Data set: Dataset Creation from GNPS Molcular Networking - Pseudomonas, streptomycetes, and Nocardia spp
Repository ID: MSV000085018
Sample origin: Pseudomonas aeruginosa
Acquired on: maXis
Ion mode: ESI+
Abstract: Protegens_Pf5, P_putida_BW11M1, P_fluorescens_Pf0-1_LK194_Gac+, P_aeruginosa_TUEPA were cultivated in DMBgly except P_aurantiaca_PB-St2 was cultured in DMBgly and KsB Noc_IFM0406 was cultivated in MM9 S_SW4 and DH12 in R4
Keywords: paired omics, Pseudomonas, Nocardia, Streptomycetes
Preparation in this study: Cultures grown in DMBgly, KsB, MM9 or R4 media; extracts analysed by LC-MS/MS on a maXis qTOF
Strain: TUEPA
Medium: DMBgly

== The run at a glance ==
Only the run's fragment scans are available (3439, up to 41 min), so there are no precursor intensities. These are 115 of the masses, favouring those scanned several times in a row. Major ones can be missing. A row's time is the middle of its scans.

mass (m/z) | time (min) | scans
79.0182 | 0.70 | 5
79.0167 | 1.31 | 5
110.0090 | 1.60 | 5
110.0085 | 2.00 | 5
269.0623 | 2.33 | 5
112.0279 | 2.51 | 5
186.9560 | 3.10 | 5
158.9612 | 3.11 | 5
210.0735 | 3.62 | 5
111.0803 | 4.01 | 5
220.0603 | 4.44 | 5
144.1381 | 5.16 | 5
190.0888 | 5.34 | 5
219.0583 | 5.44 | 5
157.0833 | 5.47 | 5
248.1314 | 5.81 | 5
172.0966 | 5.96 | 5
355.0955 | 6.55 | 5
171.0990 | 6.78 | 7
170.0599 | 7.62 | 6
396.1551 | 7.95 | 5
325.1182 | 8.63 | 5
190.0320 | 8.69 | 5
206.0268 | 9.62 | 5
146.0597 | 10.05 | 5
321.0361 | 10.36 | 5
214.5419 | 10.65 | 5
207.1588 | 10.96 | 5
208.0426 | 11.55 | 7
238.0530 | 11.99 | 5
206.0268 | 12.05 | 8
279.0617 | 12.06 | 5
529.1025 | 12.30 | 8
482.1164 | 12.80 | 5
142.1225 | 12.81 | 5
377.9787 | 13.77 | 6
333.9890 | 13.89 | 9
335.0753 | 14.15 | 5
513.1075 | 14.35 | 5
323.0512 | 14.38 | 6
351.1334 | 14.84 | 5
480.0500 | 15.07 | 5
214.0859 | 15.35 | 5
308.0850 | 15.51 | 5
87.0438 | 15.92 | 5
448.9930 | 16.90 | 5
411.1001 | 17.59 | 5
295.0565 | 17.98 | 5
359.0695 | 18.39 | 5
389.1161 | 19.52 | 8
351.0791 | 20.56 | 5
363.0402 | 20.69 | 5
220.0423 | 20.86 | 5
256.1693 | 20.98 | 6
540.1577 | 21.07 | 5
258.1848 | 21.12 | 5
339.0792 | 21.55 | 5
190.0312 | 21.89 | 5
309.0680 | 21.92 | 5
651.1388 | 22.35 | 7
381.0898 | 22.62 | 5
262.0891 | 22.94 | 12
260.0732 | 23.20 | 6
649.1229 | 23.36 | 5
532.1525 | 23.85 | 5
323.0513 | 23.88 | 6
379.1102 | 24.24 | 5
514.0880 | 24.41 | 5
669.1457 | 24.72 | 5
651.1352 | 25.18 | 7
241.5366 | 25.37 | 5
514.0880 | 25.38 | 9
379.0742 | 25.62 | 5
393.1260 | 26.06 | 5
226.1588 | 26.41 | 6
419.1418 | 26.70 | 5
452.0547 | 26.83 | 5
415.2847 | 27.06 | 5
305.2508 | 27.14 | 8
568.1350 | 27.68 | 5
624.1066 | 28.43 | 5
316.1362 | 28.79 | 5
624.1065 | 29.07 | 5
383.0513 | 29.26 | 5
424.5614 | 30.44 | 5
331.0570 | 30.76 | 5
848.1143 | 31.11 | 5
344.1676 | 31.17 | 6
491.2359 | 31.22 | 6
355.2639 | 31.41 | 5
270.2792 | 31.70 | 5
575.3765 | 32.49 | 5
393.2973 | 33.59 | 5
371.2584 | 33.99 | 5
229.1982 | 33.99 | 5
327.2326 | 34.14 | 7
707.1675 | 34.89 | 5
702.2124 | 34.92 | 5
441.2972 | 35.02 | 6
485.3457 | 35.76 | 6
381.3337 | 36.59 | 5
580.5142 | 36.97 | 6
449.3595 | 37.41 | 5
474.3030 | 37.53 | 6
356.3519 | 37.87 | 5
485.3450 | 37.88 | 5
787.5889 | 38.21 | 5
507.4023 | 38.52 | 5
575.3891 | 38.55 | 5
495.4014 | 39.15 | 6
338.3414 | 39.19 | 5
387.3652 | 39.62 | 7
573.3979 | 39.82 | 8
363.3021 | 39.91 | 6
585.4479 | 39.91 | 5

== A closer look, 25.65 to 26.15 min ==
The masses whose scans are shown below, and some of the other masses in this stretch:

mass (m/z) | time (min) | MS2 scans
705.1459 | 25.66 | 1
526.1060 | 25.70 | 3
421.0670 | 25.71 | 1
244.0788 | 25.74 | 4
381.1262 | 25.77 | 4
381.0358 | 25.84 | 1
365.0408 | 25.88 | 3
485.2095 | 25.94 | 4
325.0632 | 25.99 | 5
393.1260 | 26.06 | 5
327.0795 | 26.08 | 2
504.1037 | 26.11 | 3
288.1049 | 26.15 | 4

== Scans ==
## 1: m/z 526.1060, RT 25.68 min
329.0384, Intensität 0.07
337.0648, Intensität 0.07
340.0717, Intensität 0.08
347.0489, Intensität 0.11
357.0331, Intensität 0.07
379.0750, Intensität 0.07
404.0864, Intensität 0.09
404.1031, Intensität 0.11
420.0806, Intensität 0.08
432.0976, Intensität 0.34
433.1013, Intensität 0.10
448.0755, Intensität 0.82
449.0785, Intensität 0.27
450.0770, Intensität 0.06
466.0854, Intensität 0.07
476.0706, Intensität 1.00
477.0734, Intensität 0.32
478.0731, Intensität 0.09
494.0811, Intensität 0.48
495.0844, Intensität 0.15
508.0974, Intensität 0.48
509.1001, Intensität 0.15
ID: Formula only (level 4): C26H13F2N7O4, [M+H]+.
Fragment ions: 508.0974 = C26H12F2N7O3+ (H2O lost); 450.0770 = C20H10F2N7O4+ (C6H4 lost)

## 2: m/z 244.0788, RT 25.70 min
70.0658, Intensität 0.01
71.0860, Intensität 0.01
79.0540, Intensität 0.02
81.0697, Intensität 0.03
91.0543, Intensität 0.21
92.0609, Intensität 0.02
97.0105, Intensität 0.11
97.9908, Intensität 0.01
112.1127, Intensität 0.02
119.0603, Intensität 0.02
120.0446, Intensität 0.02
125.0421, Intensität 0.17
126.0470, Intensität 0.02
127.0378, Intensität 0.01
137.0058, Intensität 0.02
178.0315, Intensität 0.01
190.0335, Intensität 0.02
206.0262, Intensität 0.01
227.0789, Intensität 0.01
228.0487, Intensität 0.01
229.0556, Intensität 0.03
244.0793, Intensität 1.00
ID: Composition C14H14NOS+; not identified further. Confidence 1.00.
Fragment ions: 244.0793 = precursor; 229.0556 = C13H11NOS+•; 228.0487 = C13H10NOS+ (CH4 lost); 178.0315 = C9H8NOS+ (C5H6 lost); 137.0058 = C7H5OS+; 125.0421 = C7H9S+; 120.0446 = C7H6NO+; 97.0105 = C5H5S+; 91.0543 = C7H7+; 81.0697 = C6H9+; 79.0540 = C6H7+; 70.0658 = C4H8N+

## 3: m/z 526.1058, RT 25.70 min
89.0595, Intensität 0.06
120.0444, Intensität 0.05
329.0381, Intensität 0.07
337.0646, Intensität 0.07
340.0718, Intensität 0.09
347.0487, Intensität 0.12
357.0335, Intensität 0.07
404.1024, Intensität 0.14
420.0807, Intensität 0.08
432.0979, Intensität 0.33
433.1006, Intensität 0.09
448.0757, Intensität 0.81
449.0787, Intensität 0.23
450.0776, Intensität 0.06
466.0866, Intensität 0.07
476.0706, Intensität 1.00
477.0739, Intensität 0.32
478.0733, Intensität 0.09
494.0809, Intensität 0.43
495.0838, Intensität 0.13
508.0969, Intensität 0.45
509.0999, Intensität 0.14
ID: Formula only (level 4): C26H13F2N7O4, [M+H]+.
Fragment ions: 508.0969 = C26H12F2N7O3+ (H2O lost); 120.0444 = C7H6NO+

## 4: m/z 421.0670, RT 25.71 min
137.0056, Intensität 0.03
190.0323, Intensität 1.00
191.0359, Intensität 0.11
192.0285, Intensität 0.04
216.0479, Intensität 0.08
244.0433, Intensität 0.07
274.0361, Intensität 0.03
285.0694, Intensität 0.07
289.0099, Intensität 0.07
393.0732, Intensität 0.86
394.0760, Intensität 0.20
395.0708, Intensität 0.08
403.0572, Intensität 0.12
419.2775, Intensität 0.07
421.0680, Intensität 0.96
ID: Likely formula C22H16N2O3S2 ([M+H]+, ion C22H17N2O3S2+). Confidence 0.79.
Possible structures for C22H16N2O3S2 [M+H]+ (probability): O=C1C(=Cc2csc(-c3ccco3)n2)CCCC1=Cc1csc(-c2ccco2)n1 14%; something else 86%
Fragment ions: 421.0680 = precursor; 403.0572 = C22H15N2O2S2+ (H2O lost); 393.0732 = C21H17N2O2S2+ (CO lost); 285.0694 = C15H13N2O2S+; 244.0433 = C13H10NO2S+; 216.0479 = C12H10NOS+

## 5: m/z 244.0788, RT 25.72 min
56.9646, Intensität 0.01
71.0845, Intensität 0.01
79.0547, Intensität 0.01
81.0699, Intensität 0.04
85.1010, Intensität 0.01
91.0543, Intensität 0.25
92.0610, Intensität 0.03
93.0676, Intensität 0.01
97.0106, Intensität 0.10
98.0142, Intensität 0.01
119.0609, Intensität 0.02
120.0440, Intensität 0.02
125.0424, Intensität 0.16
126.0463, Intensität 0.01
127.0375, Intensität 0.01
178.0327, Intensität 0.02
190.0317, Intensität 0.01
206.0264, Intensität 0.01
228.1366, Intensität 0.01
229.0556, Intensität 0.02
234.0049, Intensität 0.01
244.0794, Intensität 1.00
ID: Composition C14H14NOS+; not identified further. Confidence 1.00.
Fragment ions: 244.0794 = precursor; 178.0327 = C9H8NOS+ (C5H6 lost); 125.0424 = C7H9S+; 120.0440 = C7H6NO+; 97.0106 = C5H5S+; 91.0543 = C7H7+; 81.0699 = C6H9+; 79.0547 = C6H7+

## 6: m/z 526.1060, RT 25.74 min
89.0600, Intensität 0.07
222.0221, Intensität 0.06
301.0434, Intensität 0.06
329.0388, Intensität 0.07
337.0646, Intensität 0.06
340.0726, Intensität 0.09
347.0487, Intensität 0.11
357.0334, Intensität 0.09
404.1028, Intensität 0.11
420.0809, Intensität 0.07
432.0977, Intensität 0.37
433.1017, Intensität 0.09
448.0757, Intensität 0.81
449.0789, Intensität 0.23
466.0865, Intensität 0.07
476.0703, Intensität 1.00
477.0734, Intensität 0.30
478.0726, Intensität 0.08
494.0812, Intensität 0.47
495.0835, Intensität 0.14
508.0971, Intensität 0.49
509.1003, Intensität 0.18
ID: Mass differences fit H2O to 508.0971, CH4O to 494.0812. By mass alone: 89.0600 C4H9O2+. No confident formula. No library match.

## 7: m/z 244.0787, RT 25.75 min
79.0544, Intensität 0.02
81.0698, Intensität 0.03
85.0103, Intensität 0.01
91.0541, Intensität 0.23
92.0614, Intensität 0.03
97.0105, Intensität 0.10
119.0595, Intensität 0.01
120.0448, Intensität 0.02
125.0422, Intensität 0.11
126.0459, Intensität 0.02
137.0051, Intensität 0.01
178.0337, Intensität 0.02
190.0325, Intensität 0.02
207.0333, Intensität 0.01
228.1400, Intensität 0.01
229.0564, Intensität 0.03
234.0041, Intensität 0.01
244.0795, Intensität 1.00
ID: Composition C14H14NOS+; not identified further. Confidence 1.00.
Fragment ions: 244.0795 = precursor; 229.0564 = C13H11NOS+•; 125.0422 = C7H9S+; 120.0448 = C7H6NO+; 97.0105 = C5H5S+; 92.0614 = C7H8+•; 91.0541 = C7H7+; 81.0698 = C6H9+; 79.0544 = C6H7+

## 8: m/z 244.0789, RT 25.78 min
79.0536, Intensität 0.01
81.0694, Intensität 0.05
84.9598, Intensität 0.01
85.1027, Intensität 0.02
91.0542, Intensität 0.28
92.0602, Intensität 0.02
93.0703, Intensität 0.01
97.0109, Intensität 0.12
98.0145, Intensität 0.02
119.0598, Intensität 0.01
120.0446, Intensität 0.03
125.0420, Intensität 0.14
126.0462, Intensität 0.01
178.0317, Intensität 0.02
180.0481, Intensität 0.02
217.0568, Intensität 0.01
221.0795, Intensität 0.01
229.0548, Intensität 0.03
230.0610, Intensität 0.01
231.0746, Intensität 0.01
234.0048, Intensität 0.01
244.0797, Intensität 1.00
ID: Composition C14H14NOS+; not identified further. Confidence 1.00.
Fragment ions: 244.0797 = precursor; 229.0548 = C13H11NOS+•; 180.0481 = C9H10NOS+ (C5H4 lost); 178.0317 = C9H8NOS+ (C5H6 lost); 125.0420 = C7H9S+; 120.0446 = C7H6NO+; 97.0109 = C5H5S+; 93.0703 = C7H9+; 91.0542 = C7H7+; 81.0694 = C6H9+; 79.0536 = C6H7+

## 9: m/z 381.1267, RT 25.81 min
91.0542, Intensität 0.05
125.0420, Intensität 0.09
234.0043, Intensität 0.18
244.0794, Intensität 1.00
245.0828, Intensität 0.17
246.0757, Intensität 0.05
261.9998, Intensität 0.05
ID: Tentative formulas, best first: C21H21N2O3S+, score 0.13. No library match.

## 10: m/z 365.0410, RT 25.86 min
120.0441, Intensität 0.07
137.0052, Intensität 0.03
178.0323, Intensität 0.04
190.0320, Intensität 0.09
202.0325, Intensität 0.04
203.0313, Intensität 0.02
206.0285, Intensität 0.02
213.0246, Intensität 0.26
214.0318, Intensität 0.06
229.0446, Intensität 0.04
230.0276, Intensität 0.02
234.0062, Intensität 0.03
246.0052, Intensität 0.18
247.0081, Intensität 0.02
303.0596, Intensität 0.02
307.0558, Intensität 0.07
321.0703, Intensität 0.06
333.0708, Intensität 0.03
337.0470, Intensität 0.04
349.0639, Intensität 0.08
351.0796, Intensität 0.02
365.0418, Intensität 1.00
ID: Mass differences fit CO to 337.0470. Tentative formulas, best first: C13H14N2NaO7S+, score 0.10. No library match.

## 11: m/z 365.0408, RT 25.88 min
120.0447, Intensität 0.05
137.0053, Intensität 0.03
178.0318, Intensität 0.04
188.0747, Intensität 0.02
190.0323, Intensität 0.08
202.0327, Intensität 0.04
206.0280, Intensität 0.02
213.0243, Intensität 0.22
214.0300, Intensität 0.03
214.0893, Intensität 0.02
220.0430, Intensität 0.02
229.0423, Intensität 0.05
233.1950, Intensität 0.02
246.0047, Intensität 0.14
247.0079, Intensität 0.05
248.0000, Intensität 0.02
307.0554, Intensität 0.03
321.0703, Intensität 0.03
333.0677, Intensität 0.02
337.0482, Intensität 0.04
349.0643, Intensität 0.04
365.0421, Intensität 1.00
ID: No confident formula. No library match.

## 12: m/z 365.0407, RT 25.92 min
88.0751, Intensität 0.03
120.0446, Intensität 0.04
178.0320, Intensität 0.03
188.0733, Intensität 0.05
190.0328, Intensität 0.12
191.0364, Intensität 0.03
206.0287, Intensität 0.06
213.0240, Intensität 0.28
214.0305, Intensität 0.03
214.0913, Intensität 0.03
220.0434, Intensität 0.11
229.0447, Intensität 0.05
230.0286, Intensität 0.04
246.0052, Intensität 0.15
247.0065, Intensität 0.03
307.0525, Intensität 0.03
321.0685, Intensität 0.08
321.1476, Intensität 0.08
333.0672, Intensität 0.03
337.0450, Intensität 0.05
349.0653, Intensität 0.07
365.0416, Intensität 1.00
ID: By mass alone: 88.0751 C4H10NO+. No confident formula. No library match.

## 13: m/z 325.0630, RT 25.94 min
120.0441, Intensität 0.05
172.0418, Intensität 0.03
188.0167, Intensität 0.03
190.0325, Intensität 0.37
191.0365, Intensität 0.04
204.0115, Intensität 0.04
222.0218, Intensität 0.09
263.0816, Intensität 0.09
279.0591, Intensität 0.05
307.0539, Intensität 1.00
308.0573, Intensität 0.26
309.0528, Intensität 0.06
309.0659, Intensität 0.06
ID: Likely formula C17H12N2O3S ([M+H]+, ion C17H13N2O3S+). Confidence 0.73.
Possible structures for C17H12N2O3S [M+H]+ (probability): O=C(O)c1ccccc1N=Cc1csc(-c2ccccc2O)n1 (in silico) 12%; something else 88%
Fragment ions: 307.0539 = C17H11N2O2S+ (H2O lost); 279.0591 = C16H11N2OS+ (CH2O2 lost); 263.0816 = C16H11N2O2+ (CH2OS lost); 222.0218 = C10H8NO3S+; 120.0441 = C7H6NO+

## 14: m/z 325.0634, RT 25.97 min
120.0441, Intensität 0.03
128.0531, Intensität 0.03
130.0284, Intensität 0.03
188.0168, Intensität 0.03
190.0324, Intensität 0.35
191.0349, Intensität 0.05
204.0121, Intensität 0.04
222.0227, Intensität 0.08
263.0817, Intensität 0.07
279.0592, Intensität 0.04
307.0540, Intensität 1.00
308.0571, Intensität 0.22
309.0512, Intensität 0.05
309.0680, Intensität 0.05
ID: Likely formula C17H12N2O3S ([M+H]+, ion C17H13N2O3S+). Confidence 0.73.
Possible structures for C17H12N2O3S [M+H]+ (probability): O=C(O)c1ccccc1N=Cc1csc(-c2ccccc2O)n1 (in silico) 12%; something else 88%
Fragment ions: 307.0540 = C17H11N2O2S+ (H2O lost); 263.0817 = C16H11N2O2+ (CH2OS lost); 222.0227 = C10H8NO3S+

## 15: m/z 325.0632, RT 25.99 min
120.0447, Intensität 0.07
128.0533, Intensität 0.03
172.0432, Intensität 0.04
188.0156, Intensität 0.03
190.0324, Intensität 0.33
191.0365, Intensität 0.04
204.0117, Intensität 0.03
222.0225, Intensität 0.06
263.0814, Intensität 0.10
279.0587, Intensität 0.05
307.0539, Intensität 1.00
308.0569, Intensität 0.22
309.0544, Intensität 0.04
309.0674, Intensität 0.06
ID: Likely formula C17H12N2O3S ([M+H]+, ion C17H13N2O3S+). Confidence 0.73.
Possible structures for C17H12N2O3S [M+H]+ (probability): O=C(O)c1ccccc1N=Cc1csc(-c2ccccc2O)n1 (in silico) 12%; something else 88%
Fragment ions: 307.0539 = C17H11N2O2S+ (H2O lost); 279.0587 = C16H11N2OS+ (CH2O2 lost); 263.0814 = C16H11N2O2+ (CH2OS lost); 222.0225 = C10H8NO3S+; 120.0447 = C7H6NO+

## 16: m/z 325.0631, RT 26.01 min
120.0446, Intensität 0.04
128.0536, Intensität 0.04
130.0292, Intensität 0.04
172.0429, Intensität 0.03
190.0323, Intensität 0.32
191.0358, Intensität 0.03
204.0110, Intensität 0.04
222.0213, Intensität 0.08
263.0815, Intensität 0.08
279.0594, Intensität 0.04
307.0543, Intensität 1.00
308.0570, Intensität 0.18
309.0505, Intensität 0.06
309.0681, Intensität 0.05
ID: Likely formula C17H12N2O3S ([M+H]+, ion C17H13N2O3S+). Confidence 0.73.
Possible structures for C17H12N2O3S [M+H]+ (probability): O=C(O)c1ccccc1N=Cc1csc(-c2ccccc2O)n1 (in silico) 12%; something else 88%
Fragment ions: 307.0543 = C17H11N2O2S+ (H2O lost); 263.0815 = C16H11N2O2+ (CH2OS lost); 222.0213 = C10H8NO3S+; 204.0110 = C10H6NO2S+; 120.0446 = C7H6NO+

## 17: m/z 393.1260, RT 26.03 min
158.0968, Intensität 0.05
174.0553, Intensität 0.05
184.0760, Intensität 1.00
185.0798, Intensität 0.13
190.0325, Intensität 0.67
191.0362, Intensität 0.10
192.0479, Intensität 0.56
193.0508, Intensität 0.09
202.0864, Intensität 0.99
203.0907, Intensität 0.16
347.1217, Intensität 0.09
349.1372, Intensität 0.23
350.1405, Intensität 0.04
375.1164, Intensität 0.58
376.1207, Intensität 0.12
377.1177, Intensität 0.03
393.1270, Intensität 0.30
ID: Mass differences fit H2O to 375.1164, CO2 to 349.1372. By mass alone: 158.0968 C11H12N+. No confident formula. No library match.

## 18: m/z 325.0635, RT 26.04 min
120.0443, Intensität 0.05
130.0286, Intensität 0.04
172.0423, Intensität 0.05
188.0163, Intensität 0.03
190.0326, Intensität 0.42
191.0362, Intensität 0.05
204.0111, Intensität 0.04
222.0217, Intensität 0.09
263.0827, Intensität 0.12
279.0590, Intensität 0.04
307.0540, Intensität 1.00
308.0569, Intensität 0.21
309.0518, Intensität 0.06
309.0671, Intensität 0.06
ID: Likely formula C17H12N2O3S ([M+H]+, ion C17H13N2O3S+). Confidence 0.73.
Possible structures for C17H12N2O3S [M+H]+ (probability): O=C(O)c1ccccc1N=Cc1csc(-c2ccccc2O)n1 (in silico) 12%; something else 88%
Fragment ions: 307.0540 = C17H11N2O2S+ (H2O lost); 263.0827 = C16H11N2O2+ (CH2OS lost); 222.0217 = C10H8NO3S+; 120.0443 = C7H6NO+

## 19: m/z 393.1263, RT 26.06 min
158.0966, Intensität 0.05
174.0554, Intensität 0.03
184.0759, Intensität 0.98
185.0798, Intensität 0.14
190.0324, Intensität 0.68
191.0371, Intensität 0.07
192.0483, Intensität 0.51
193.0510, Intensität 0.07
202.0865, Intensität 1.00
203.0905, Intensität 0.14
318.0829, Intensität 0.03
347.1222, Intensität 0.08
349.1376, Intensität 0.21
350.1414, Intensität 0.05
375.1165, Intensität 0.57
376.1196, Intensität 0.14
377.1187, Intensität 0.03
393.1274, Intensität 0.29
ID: Mass differences fit H2O to 375.1165, CO2 to 349.1376. Tentative formulas, best first: C19H22FN2O4S+, score 0.46. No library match.

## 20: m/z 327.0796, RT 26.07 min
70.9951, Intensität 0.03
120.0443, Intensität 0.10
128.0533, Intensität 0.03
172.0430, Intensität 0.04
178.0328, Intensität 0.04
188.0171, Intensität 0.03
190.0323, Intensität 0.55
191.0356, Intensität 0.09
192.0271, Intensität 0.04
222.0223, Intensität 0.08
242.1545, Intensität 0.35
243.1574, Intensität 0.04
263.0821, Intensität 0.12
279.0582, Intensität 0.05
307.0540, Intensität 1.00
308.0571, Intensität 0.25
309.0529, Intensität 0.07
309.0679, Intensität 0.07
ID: Ion formula probably C17H15N2O3S+.

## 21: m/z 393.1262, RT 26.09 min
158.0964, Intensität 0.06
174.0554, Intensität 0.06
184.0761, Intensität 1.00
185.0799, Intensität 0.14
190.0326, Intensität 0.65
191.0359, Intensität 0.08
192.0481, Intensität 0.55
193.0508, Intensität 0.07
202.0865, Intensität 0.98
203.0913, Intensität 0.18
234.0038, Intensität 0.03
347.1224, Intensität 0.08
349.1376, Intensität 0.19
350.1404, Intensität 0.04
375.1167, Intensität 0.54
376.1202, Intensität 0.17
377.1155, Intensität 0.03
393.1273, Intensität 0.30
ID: Mass differences fit H2O to 375.1167, CO2 to 349.1376. By mass alone: 158.0964 C11H12N+. Tentative formulas, best first: C16H22N2NaO8+, score 0.16. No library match.

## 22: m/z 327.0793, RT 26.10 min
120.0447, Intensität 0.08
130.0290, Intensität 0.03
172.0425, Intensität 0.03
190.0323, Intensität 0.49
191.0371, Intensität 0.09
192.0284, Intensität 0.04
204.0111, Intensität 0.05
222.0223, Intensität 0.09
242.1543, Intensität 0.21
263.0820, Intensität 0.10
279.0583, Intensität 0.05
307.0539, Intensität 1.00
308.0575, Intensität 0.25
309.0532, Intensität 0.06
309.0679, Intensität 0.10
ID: Ion formula probably C17H15N2O3S+.

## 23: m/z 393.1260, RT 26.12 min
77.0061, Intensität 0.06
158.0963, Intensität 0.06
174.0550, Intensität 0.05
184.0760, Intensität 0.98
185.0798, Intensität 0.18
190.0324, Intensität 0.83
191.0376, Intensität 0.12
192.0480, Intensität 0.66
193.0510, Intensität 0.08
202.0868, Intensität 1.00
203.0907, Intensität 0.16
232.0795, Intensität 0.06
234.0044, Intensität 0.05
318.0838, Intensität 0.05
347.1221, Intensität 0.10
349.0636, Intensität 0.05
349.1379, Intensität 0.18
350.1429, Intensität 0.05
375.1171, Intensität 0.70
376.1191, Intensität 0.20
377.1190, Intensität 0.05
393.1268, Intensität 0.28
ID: Mass differences fit H2O to 375.1171, CO2 to 349.1379, CH2O2 to 347.1221. By mass alone: 158.0963 C11H12N+. Tentative formulas, best first: C19H22FN2O4S+, score 0.47. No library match.

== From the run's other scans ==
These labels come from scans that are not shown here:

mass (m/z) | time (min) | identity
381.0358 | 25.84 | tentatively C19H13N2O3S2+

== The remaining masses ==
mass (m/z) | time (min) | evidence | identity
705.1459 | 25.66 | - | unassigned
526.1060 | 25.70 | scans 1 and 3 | probably C26H13F2N7O4 [M+H]+
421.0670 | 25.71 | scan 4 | probably C22H16N2O3S2 [M+H]+
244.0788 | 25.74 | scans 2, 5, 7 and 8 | C14H14NOS+
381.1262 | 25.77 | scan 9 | unassigned
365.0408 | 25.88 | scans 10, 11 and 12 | unassigned
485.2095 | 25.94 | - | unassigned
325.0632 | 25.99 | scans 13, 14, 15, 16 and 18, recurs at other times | probably C17H12N2O3S [M+H]+ (perhaps background, or a peak's tail)
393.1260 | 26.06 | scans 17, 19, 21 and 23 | unassigned
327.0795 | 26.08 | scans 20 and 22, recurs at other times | tentatively C17H15N2O3S+ (perhaps background, or a peak's tail)
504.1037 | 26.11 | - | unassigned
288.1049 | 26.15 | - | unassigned